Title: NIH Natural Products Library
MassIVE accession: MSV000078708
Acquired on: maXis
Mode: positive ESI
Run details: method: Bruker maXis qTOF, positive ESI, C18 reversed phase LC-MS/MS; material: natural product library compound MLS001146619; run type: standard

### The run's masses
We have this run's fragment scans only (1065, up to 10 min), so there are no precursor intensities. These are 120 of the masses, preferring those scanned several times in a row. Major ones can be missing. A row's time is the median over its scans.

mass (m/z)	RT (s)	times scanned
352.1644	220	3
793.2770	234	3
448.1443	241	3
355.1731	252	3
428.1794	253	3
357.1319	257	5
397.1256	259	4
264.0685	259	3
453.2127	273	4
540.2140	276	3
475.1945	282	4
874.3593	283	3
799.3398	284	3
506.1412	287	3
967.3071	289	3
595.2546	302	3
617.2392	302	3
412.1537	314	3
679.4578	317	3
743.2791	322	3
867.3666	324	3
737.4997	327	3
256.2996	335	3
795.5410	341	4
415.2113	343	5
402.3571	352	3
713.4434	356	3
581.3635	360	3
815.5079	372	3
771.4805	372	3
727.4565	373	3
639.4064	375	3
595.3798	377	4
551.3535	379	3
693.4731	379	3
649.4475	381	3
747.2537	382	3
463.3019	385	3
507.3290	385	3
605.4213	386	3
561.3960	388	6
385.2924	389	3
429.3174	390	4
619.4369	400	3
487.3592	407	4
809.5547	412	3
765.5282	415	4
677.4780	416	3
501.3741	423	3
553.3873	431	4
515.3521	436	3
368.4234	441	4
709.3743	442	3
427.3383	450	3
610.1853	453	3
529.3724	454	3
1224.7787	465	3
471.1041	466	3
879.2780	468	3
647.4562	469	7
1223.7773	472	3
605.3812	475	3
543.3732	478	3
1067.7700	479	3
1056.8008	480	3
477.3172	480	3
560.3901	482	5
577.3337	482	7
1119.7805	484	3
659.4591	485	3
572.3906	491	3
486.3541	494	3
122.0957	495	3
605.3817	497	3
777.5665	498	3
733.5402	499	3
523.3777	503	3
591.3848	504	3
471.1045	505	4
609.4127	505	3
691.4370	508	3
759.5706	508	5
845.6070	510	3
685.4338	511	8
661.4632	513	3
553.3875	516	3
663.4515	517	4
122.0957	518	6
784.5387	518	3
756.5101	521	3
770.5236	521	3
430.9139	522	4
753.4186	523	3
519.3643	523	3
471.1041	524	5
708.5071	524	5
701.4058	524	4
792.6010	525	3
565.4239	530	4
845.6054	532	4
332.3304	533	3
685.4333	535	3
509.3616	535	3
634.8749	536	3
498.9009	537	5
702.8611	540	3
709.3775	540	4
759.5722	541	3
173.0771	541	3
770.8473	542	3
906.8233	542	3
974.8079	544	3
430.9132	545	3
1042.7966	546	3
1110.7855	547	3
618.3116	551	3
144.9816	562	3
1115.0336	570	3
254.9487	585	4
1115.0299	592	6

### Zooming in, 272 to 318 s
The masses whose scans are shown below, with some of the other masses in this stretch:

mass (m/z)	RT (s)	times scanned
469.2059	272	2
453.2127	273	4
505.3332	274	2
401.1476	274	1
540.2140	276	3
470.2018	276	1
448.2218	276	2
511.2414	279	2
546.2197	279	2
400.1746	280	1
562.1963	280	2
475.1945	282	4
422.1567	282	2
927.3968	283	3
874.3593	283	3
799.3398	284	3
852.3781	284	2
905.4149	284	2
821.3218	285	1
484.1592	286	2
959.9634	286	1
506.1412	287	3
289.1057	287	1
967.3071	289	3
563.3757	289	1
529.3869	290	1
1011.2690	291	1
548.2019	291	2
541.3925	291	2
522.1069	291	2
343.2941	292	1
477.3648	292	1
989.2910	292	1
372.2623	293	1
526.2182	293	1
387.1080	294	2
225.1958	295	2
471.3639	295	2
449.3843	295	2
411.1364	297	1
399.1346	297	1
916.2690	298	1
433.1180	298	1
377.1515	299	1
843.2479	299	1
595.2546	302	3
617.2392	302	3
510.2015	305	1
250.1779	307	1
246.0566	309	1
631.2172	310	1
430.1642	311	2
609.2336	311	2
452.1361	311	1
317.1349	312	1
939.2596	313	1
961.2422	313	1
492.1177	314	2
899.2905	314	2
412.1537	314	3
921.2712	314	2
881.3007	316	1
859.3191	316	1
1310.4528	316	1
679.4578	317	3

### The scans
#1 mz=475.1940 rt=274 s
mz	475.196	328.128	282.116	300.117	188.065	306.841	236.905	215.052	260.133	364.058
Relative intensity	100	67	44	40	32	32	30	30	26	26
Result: [M+Na]+ of C24H28N4O5; probably CCC(C)C(NC(=O)N1CC(=O)Nc2ccccc21)C(=O)NC(Cc1ccccc1)C(=O)O or a near isomer. Confidence 0.76. Likely class: Carboxylic acids and derivatives. Another ion of the same compound would help confirm this.
Annotated peaks:
  282.116 = C17H16NO3+
  300.117 = C19H14N3O+
  475.196 = C24H28N4NaO5+ (precursor)

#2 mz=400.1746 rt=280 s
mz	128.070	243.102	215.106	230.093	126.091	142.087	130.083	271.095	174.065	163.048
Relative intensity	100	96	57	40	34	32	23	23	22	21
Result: Composition C22H26NO6+; not identified further. Confidence 0.99. Likely class: Coumarins and derivatives.
Annotated peaks:
  126.091 = C7H12NO+
  128.070 = C6H10NO2+
  142.087 = C7H12NO2+
  215.106 = C14H15O2+
  243.102 = C15H15O3+
  271.095 = C16H15O4+

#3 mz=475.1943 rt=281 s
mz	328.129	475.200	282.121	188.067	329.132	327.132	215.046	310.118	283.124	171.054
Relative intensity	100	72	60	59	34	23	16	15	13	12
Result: [M+Na]+ of C24H28N4O5; a weak lead is CC(C)CC(NC(=O)N1CC(=O)Nc2ccccc21)C(=O)NC(Cc1ccccc1)C(=O)O or something close to it. Confidence 0.58.
Ranked candidates for C24H28N4O5 [M+Na]+:
  CC(C)CC(NC(=O)N1CC(=O)Nc2ccccc21)C(=O)NC(Cc1ccccc1)C(=O)O (41%)
  CCC(C)C(NC(=O)N1CC(=O)Nc2ccccc21)C(=O)NC(Cc1ccccc1)C(=O)O (10%)
  other (49%)
Annotated peaks:
  282.121 = C14H17N3NaO2+
  475.200 = C24H28N4NaO5+ (precursor)

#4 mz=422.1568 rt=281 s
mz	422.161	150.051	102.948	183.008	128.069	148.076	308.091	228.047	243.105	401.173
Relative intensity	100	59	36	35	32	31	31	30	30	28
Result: [M+Na]+ of C22H25NO6; a weak lead is Cc1cc(OCC(=O)N2CCC(C(=O)O)CC2)c2c3c(c(=O)oc2c1)CCCC3 or something close to it. Another ion of the same compound would help confirm this. Confidence 0.50.
Annotated peaks:
  148.076 = C9H10NO+
  150.051 = C6H9NNaO2+
  422.161 = C22H25NNaO6+ (precursor)

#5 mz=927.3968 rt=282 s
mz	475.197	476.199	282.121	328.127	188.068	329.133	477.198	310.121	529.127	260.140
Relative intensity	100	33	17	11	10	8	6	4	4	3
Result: Elutes with scan 1, and the two masses fit one molecule, C24H28N4O5, as [M+Na]+ there and [2M+Na]+ here. From this scan alone: [2M+Na]+ of C24H28N4O5; a weak lead is CC(C)CC(NC(=O)N1CC(=O)Nc2ccccc21)C(=O)NC(Cc1ccccc1)C(=O)O or something close to it. Confidence 0.51. Likely class: Carboxylic acids and derivatives. Another ion of the same compound would help confirm this.

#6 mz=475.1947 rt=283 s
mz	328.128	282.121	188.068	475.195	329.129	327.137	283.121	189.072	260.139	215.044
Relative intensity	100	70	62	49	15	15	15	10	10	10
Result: [M+Na]+ of C24H28N4O5; a weak lead is CC(C)CC(NC(=O)N1CC(=O)Nc2ccccc21)C(=O)NC(Cc1ccccc1)C(=O)O or something close to it. Confidence 0.52. Likely class: Carboxylic acids and derivatives. Another ion of the same compound would help confirm this.
Annotated peaks:
  282.121 = C14H17N3NaO2+
  475.195 = C24H28N4NaO5+ (precursor)

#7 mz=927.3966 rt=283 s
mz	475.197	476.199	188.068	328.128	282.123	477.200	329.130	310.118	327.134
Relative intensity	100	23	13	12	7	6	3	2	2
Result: Elutes with scan 1, and together they fit one molecule, C24H28N4O5, as [M+Na]+ there and [2M+Na]+ here. Going by this scan only: [2M+Na]+ of C24H28N4O5; a weak lead is CC(C)CC(NC(=O)N1CC(=O)Nc2ccccc21)C(=O)NC(Cc1ccccc1)C(=O)O or something close to it. Confidence 0.52. Likely class: Carboxylic acids and derivatives. Another ion of the same compound would help confirm this.

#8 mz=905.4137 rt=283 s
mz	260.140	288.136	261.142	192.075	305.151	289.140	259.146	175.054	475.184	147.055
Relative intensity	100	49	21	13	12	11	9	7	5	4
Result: [2M+H]+ of C24H28N4O5; a weak lead is CC(C)CC(NC(=O)N1CC(=O)Nc2ccccc21)C(=O)NC(Cc1ccccc1)C(=O)O or something close to it. Another ion of the same compound would help confirm this. Confidence 0.60.
Annotated peaks:
  147.055 = C8H7N2O+
  260.140 = C14H18N3O2+
  288.136 = C15H18N3O3+

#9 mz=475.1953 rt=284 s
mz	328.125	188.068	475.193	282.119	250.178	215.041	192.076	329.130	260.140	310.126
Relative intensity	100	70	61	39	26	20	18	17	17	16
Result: [M+Na]+ of C24H28N4O5; a weak lead is CC(C)CC(NC(=O)N1CC(=O)Nc2ccccc21)C(=O)NC(Cc1ccccc1)C(=O)O or something close to it. Confidence 0.52. Likely class: Carboxylic acids and derivatives. Another ion of the same compound would help confirm this.
Annotated peaks:
  328.125 = C15H19N3NaO4+
  475.193 = C24H28N4NaO5+ (precursor)

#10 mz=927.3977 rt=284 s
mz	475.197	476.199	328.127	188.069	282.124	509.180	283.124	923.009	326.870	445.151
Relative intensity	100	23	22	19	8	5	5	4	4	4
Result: Comes out with scan 1, and together they fit one molecule, C24H28N4O5, as [M+Na]+ there and [2M+Na]+ here. Without that clue: [2M+Na]+ of C24H28N4O5; a weak lead is CC(C)CC(NC(=O)N1CC(=O)Nc2ccccc21)C(=O)NC(Cc1ccccc1)C(=O)O or something close to it. Confidence 0.52. Likely class: Carboxylic acids and derivatives. Another ion of the same compound would help confirm this.

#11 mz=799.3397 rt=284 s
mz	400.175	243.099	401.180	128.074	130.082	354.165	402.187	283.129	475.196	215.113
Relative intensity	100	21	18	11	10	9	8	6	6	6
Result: Comes out with scan 4, and the two masses fit one molecule, C22H25NO6, as [M+Na]+ there and [2M+H]+ here. The ion is then C44H51N2O12+.
Annotated peaks:
  243.099 = C10H15N2O5+
  283.129 = C13H19N2O5+
  402.187 = C29H24NO+

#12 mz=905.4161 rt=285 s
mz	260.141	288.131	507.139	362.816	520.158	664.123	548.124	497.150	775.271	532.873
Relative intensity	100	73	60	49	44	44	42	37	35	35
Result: [2M+H]+ of C24H28N4O5; a weak lead is CC(C)CC(NC(=O)N1CC(=O)Nc2ccccc21)C(=O)NC(Cc1ccccc1)C(=O)O or something close to it. Confidence 0.65. Likely class: Carboxylic acids and derivatives. Another ion of the same compound would help confirm this.
Annotated peaks:
  775.271 = C41H39N6O10+

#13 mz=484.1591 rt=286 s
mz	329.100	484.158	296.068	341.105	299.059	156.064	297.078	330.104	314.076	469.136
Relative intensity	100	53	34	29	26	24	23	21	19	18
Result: Level 3: C25H25NO9 | [M+H]+ | COc1ccc(C=C2Oc3cc(OCC(=O)N4CCCC4C(=O)O)ccc3C2=O)c(OC)c1OC or isomer. (Phenylpropanoids and polyketides / Aurone flavonoids).
Annotated peaks:
  297.078 = C17H13O5+
  299.059 = C16H11O6+
  329.100 = C18H17O6+
  341.105 = C19H17O6+
  484.158 = C25H26NO9+ (precursor)

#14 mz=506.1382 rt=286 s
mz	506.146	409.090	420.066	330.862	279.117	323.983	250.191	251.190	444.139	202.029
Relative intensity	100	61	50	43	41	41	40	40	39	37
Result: Elutes with scan 13, and the two masses fit one molecule, C25H25NO9, as [M+H]+ there and [M+Na]+ here. [M+Na]+ of C25H25NO9; best candidate, uncertain: COc1ccc(C=C2Oc3cc(OCC(=O)N4CCCC4C(=O)O)ccc3C2=O)c(OC)c1OC. Confidence 0.54. Likely class: Aurone flavonoids. Another ion of the same compound would help confirm this.
Annotated peaks:
  420.066 = C20H15NNaO8+ (loss of C5H10O)
  506.146 = C25H25NNaO9+ (precursor)

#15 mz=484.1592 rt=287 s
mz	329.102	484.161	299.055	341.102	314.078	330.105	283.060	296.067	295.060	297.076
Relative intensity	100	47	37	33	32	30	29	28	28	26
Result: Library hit: COc1ccc(C=C2Oc3cc(OCC(=O)N4CCCC4C(=O)O)ccc3C2=O)c(OC)c1OC; C25H25NO9; [M+H]+. Compound class: Aurone flavonoids.
Annotated peaks:
  283.060 = C16H11O5+
  295.060 = C17H11O5+
  297.076 = C17H13O5+
  299.055 = C16H11O6+
  329.102 = C18H17O6+ (*Oc1ccc2c(c1)OC(=Cc1ccc(OC)c(OC)c1OC)C2=O)
  341.102 = C19H17O6+ (*COc1ccc2c(c1)OC(=Cc1ccc(OC)c(OC)c1OC)C2=O)
  484.161 = C25H26NO9+ (precursor)

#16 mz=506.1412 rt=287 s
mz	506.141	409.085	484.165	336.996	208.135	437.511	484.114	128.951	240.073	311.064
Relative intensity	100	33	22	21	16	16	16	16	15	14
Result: Elutes with scan 15, and the two masses fit one molecule, C25H25NO9, as [M+H]+ there and [M+Na]+ here. [M+Na]+ of C25H25NO9; best candidate, uncertain: COc1ccc(C=C2Oc3cc(OCC(=O)N4CCCC4C(=O)O)ccc3C2=O)c(OC)c1OC. Confidence 0.55. Likely class: Aurone flavonoids. Another ion of the same compound would help confirm this.
Annotated peaks:
  208.135 = C12H18NO2+
  240.073 = C7H14NO8+
  506.141 = C25H25NNaO9+ (precursor)

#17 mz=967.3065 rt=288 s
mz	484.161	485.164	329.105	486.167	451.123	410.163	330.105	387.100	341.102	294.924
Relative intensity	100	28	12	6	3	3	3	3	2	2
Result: Comes out with scan 15, and together they fit one molecule, C25H25NO9, as [M+H]+ there and [2M+H]+ here. That would make the ion C50H51N2O18+.

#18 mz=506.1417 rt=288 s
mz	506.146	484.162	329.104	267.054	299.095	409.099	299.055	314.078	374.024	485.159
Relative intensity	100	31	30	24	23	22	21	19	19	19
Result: Comes out with scan 15, and together they fit one molecule, C25H25NO9, as [M+H]+ there and [M+Na]+ here. So this ion is probably C25H25NNaO9+.
Annotated peaks:
  314.078 = C18H13NNaO3+
  506.146 = C25H25NNaO9+ (precursor)

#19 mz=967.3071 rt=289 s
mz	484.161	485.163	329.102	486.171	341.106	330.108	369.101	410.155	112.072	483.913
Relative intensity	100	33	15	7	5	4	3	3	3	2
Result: Comes out with scan 15, and together they fit one molecule, C25H25NO9, as [M+H]+ there and [2M+H]+ here. The ion is then C50H51N2O18+.

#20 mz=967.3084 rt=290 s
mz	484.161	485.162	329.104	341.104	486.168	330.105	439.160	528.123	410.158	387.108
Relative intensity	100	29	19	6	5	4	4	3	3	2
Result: Comes out with scan 15, and the two masses fit one molecule, C25H25NO9, as [M+H]+ there and [2M+H]+ here. [2M+H]+ of C25H25NO9; best candidate, uncertain: COc1ccc(C=C2Oc3cc(OCC(=O)N4CCCC4C(=O)O)ccc3C2=O)c(OC)c1OC. Confidence 0.50. Likely class: Aurone flavonoids. Another ion of the same compound would help confirm this.
Annotated peaks:
  329.104 = C18H17O6+
  341.104 = C19H17O6+

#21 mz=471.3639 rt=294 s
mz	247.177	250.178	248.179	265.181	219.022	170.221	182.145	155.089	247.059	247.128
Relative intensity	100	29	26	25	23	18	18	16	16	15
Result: Likely Dicyclohexylurea, O=C(NC1CCCCC1)NC1CCCCC1 (C13H24N2O, [2M+Na]+). Confidence 0.78. Likely class: Organic carbonic acids and derivatives. Another ion of the same compound would help confirm this.
Annotated peaks:
  247.177 = C13H24N2NaO+
  250.178 = C13H25NNaO2+

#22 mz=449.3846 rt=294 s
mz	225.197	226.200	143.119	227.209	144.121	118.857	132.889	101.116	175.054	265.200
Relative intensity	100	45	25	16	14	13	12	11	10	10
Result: Comes out with scan 21, and the two masses fit one molecule, C13H24N2O, as [2M+Na]+ there and [2M+H]+ here. So this ion is probably C26H49N4O2+.
Annotated peaks:
  143.119 = C7H15N2O+
  225.197 = C13H25N2O+
  265.200 = C14H25N4O+

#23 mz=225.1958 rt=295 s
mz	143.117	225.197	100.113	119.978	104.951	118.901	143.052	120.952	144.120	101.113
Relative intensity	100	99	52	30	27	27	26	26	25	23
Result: Comes out with scan 21, and together they fit one molecule, C13H24N2O, as [2M+Na]+ there and [M+H]+ here. Likely Dicyclohexylurea, O=C(NC1CCCCC1)NC1CCCCC1 (C13H24N2O, [M+H]+). Some main peaks are unassigned, so the spectrum may be mixed.

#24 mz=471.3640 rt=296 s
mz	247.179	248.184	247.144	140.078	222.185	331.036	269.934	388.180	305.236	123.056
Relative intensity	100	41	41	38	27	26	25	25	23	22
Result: Likely Dicyclohexylurea, O=C(NC1CCCCC1)NC1CCCCC1 (C13H24N2O, [2M+Na]+). Confidence 0.78. Likely class: Organic carbonic acids and derivatives. Another ion of the same compound would help confirm this.
Annotated peaks:
  123.056 = C6H7N2O+
  140.078 = C4H11N3NaO+
  305.236 = C17H29N4O+

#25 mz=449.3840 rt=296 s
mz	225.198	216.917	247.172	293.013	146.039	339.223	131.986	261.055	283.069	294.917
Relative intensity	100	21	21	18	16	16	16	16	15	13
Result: Elutes with scan 21, and together they fit one molecule, C13H24N2O, as [2M+Na]+ there and [2M+H]+ here. Likely Dicyclohexylurea, O=C(NC1CCCCC1)NC1CCCCC1 (C13H24N2O, [2M+H]+). Another ion of the same compound would help confirm this. Confidence 0.74.
Annotated peaks:
  225.198 = C13H25N2O+
  247.172 = C16H23O2+

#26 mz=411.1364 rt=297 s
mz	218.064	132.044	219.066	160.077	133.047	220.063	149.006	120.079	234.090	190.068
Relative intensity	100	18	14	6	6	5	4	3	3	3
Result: [M+H]+ of C22H22N2O4S; a weak lead is CC1(C)SC2c3ccccc3C(=O)N2C1C(=O)NC(Cc1ccccc1)C(=O)O or something close to it. Confidence 0.70.
Annotated peaks:
  132.044 = C8H6NO+
  149.006 = C8H5OS+
  160.077 = C10H10NO+
  218.064 = C12H12NOS+

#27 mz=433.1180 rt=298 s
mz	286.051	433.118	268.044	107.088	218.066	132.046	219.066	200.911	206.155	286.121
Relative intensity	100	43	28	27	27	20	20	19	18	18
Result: Appears at about the same time as scan 26, and the two masses fit one molecule, C22H22N2O4S, as [M+H]+ there and [M+Na]+ here. [M+Na]+ of C22H22N2O4S; a weak lead is CC1(C)SC2c3ccccc3C(=O)N2C1C(=O)NC(Cc1ccccc1)C(=O)O or something close to it. Another ion of the same compound would help confirm this. Confidence 0.63.
Annotated peaks:
  132.046 = C8H6NO+
  218.066 = C12H12NOS+
  433.118 = C22H22N2NaO4S+ (precursor)

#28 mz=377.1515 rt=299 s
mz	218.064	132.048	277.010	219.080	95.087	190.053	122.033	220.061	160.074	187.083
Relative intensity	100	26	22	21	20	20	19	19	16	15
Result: Likely COc1ccc2c(c1OC)C(=O)N1C(C(=O)NC3CCCCC3)CSC21 (C19H24N2O4S, [M+H]+). A better scan would help confirm this. Confidence 0.70.
Ranked candidates for C19H24N2O4S [M+H]+:
  COc1ccc2c(c1OC)C(=O)N1C(C(=O)NC3CCCCC3)CSC21 (70%)
  other (30%)
Annotated peaks:
  95.087 = C7H11+
  132.048 = C5H10NOS+
  190.053 = C7H12NO3S+
  218.064 = C12H12NOS+
  220.061 = C11H10NO4+

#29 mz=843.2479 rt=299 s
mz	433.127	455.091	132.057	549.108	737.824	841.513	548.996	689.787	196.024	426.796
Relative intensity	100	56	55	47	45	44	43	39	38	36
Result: Appears at about the same time as scan 26, and the two masses fit one molecule, C22H22N2O4S, as [M+H]+ there and [2M+Na]+ here. The ion is then C44H44N4NaO8S2+.

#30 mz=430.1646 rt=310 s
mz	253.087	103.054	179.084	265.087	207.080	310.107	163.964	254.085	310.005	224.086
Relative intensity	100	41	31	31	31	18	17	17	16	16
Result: Ion formula probably C26H24NO5+. Confidence 0.68.
Annotated peaks:
  103.054 = C8H7+
  179.084 = C14H11+
  207.080 = C15H11O+
  253.087 = C16H13O3+
  265.087 = C17H13O3+
  310.107 = C18H16NO4+

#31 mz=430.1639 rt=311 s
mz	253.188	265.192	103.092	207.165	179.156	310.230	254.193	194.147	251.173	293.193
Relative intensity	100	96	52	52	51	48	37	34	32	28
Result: Ion formula probably C26H24NO5+. Another ion of the same compound would help confirm this. Some main peaks are unassigned, so the spectrum may be mixed.

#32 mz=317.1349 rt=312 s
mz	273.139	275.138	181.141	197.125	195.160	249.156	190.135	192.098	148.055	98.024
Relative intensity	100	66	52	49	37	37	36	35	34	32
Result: Ion formula probably C18H21O5+. A better scan would help confirm this. Some main peaks are unassigned, so the spectrum may be mixed.

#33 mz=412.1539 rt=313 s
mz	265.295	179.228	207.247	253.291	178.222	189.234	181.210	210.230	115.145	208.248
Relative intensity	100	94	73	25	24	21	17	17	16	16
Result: Ion formula probably C26H22NO4+. A better scan would help confirm this. Some main peaks are unassigned, so the spectrum may be mixed.

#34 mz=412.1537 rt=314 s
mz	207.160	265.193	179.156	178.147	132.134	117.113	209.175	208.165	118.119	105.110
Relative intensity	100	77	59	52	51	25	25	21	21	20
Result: Ion formula probably C26H22NO4+. A better scan would help confirm this. Some main peaks are unassigned, so the spectrum may be mixed.

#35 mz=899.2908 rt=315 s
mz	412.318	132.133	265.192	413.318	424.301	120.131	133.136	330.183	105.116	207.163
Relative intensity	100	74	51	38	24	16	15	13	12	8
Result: By mass alone: 105.116 C3H13N4+.

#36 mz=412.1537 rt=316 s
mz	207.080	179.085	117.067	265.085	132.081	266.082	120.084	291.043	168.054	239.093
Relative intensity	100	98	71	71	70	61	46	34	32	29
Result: Composition C26H22NO4+; not identified further. Confidence 0.92. Likely class: Neoflavonoids.
Annotated peaks:
  132.081 = C9H10N+
  179.085 = C14H11+
  207.080 = C15H11O+
  265.085 = C17H13O3+
  266.082 = C16H12NO3+

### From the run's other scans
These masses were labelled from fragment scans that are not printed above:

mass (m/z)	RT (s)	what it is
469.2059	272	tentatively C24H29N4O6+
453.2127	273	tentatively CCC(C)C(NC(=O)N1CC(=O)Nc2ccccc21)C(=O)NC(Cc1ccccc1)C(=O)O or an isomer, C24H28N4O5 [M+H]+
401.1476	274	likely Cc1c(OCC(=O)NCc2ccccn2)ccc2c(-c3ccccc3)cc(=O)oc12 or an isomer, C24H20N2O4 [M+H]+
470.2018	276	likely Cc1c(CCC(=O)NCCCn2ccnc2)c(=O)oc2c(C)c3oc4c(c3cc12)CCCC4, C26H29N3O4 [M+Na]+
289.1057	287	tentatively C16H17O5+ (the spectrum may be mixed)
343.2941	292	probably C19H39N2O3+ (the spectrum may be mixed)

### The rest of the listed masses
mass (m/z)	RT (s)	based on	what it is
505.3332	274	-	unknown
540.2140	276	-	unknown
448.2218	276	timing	probably [M+H]+ of the molecule that gives 470.2018 (C26H29N3O4)
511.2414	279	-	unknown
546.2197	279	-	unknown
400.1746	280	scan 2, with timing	probably [M+H]+ of the molecule that gives 422.1567 (C22H25NO6)
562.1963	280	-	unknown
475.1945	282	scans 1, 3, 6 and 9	likely CCC(C)C(NC(=O)N1CC(=O)Nc2ccccc21)C(=O)NC(Cc1ccccc1)C(=O)O or an isomer, C24H28N4O5 [M+Na]+
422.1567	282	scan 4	tentatively Cc1cc(OCC(=O)N2CCC(C(=O)O)CC2)c2c3c(c(=O)oc2c1)CCCC3 or an isomer, C22H25NO6 [M+Na]+
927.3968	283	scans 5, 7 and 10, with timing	tentatively CC(C)CC(NC(=O)N1CC(=O)Nc2ccccc21)C(=O)NC(Cc1ccccc1)C(=O)O or an isomer, C24H28N4O5 [2M+Na]+, though it may just be [2M+Na]+ of the molecule that gives 475.1945 (C24H28N4O5)
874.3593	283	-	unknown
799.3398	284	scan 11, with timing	probably [2M+H]+ of the molecule that gives 422.1567 (C22H25NO6)
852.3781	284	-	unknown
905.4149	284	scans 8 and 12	tentatively CC(C)CC(NC(=O)N1CC(=O)Nc2ccccc21)C(=O)NC(Cc1ccccc1)C(=O)O or an isomer, C24H28N4O5 [2M+H]+
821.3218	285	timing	probably [2M+Na]+ of the molecule that gives 422.1567 (C22H25NO6)
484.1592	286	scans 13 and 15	putatively COc1ccc(C=C2Oc3cc(OCC(=O)N4CCCC4C(=O)O)ccc3C2=O)c(OC)c1OC, C25H25NO9 [M+H]+
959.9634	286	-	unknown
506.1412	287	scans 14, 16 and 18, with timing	probably [M+Na]+ of the molecule that gives 484.1592 (C25H25NO9)
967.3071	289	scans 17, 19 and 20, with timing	probably [2M+H]+ of the molecule that gives 484.1592 (C25H25NO9)
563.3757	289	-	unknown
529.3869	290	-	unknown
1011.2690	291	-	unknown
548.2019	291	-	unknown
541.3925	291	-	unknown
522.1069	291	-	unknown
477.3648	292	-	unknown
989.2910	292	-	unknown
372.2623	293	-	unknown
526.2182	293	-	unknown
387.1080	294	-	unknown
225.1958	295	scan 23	likely Dicyclohexylurea, C13H24N2O [M+H]+ (the spectrum may be mixed), usually a lab contaminant
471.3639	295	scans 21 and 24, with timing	probably [2M+Na]+ of the molecule that gives 225.1958 (likely Dicyclohexylurea), usually a lab contaminant
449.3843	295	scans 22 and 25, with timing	probably [2M+H]+ of the molecule that gives 225.1958 (likely Dicyclohexylurea), usually a lab contaminant
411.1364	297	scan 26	tentatively CC1(C)SC2c3ccccc3C(=O)N2C1C(=O)NC(Cc1ccccc1)C(=O)O or an isomer, C22H22N2O4S [M+H]+
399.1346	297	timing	probably [M+Na]+ of the molecule that gives 377.1515 (likely COc1ccc2c(c1OC)C(=O)N1C(C(=O)NC3CCCCC3)CSC21)
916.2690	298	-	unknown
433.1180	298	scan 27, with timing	probably [M+Na]+ of the molecule that gives 411.1364 (C22H22N2O4S)
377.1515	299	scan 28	likely COc1ccc2c(c1OC)C(=O)N1C(C(=O)NC3CCCCC3)CSC21, C19H24N2O4S [M+H]+
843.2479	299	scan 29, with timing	probably [2M+Na]+ of the molecule that gives 411.1364 (C22H22N2O4S)
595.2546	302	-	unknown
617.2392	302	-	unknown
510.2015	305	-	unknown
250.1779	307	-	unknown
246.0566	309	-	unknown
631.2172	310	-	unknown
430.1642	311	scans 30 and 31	tentatively C26H24NO5+
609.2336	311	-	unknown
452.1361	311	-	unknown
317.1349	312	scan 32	tentatively C18H21O5+ (the spectrum may be mixed)
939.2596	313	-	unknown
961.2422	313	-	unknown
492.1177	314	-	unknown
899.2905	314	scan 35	unknown
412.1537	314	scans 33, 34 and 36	tentatively C26H22NO4+ (the spectrum may be mixed)
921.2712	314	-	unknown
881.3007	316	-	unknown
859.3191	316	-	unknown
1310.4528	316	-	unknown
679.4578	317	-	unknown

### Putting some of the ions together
- At 276 s, 2 masses probably come from one molecule, likely Cc1c(CCC(=O)NCCCn2ccnc2)c(=O)oc2c(C)c3oc4c(c3cc12)CCCC4 (C26H29N3O4): 470.2018 [M+Na]+ and 448.2218 [M+H]+.
- At 282 s, 4 masses probably come from one molecule, tentatively Cc1cc(OCC(=O)N2CCC(C(=O)O)CC2)c2c3c(c(=O)oc2c1)CCCC3 or an isomer (C22H25NO6): 422.1567 [M+Na]+, 400.1746 [M+H]+, 799.3398 [2M+H]+ and 821.3218 [2M+Na]+.
- At 286 s, 3 masses probably come from one molecule, putatively COc1ccc(C=C2Oc3cc(OCC(=O)N4CCCC4C(=O)O)ccc3C2=O)c(OC)c1OC (C25H25NO9): 484.1592 [M+H]+, 506.1412 [M+Na]+ and 967.3071 [2M+H]+.
- At 295 s, 3 masses probably come from one molecule, likely Dicyclohexylurea (C13H24N2O), usually a lab contaminant: 225.1958 [M+H]+, 449.3843 [2M+H]+ and 471.3639 [2M+Na]+.
- At 297 s, 3 masses probably come from one molecule, tentatively CC1(C)SC2c3ccccc3C(=O)N2C1C(=O)NC(Cc1ccccc1)C(=O)O or an isomer (C22H22N2O4S): 411.1364 [M+H]+, 433.1180 [M+Na]+ and 843.2479 [2M+Na]+.
- At 299 s, 2 masses probably come from one molecule, likely COc1ccc2c(c1OC)C(=O)N1C(C(=O)NC3CCCCC3)CSC21 (C19H24N2O4S): 377.1515 [M+H]+ and 399.1346 [M+Na]+.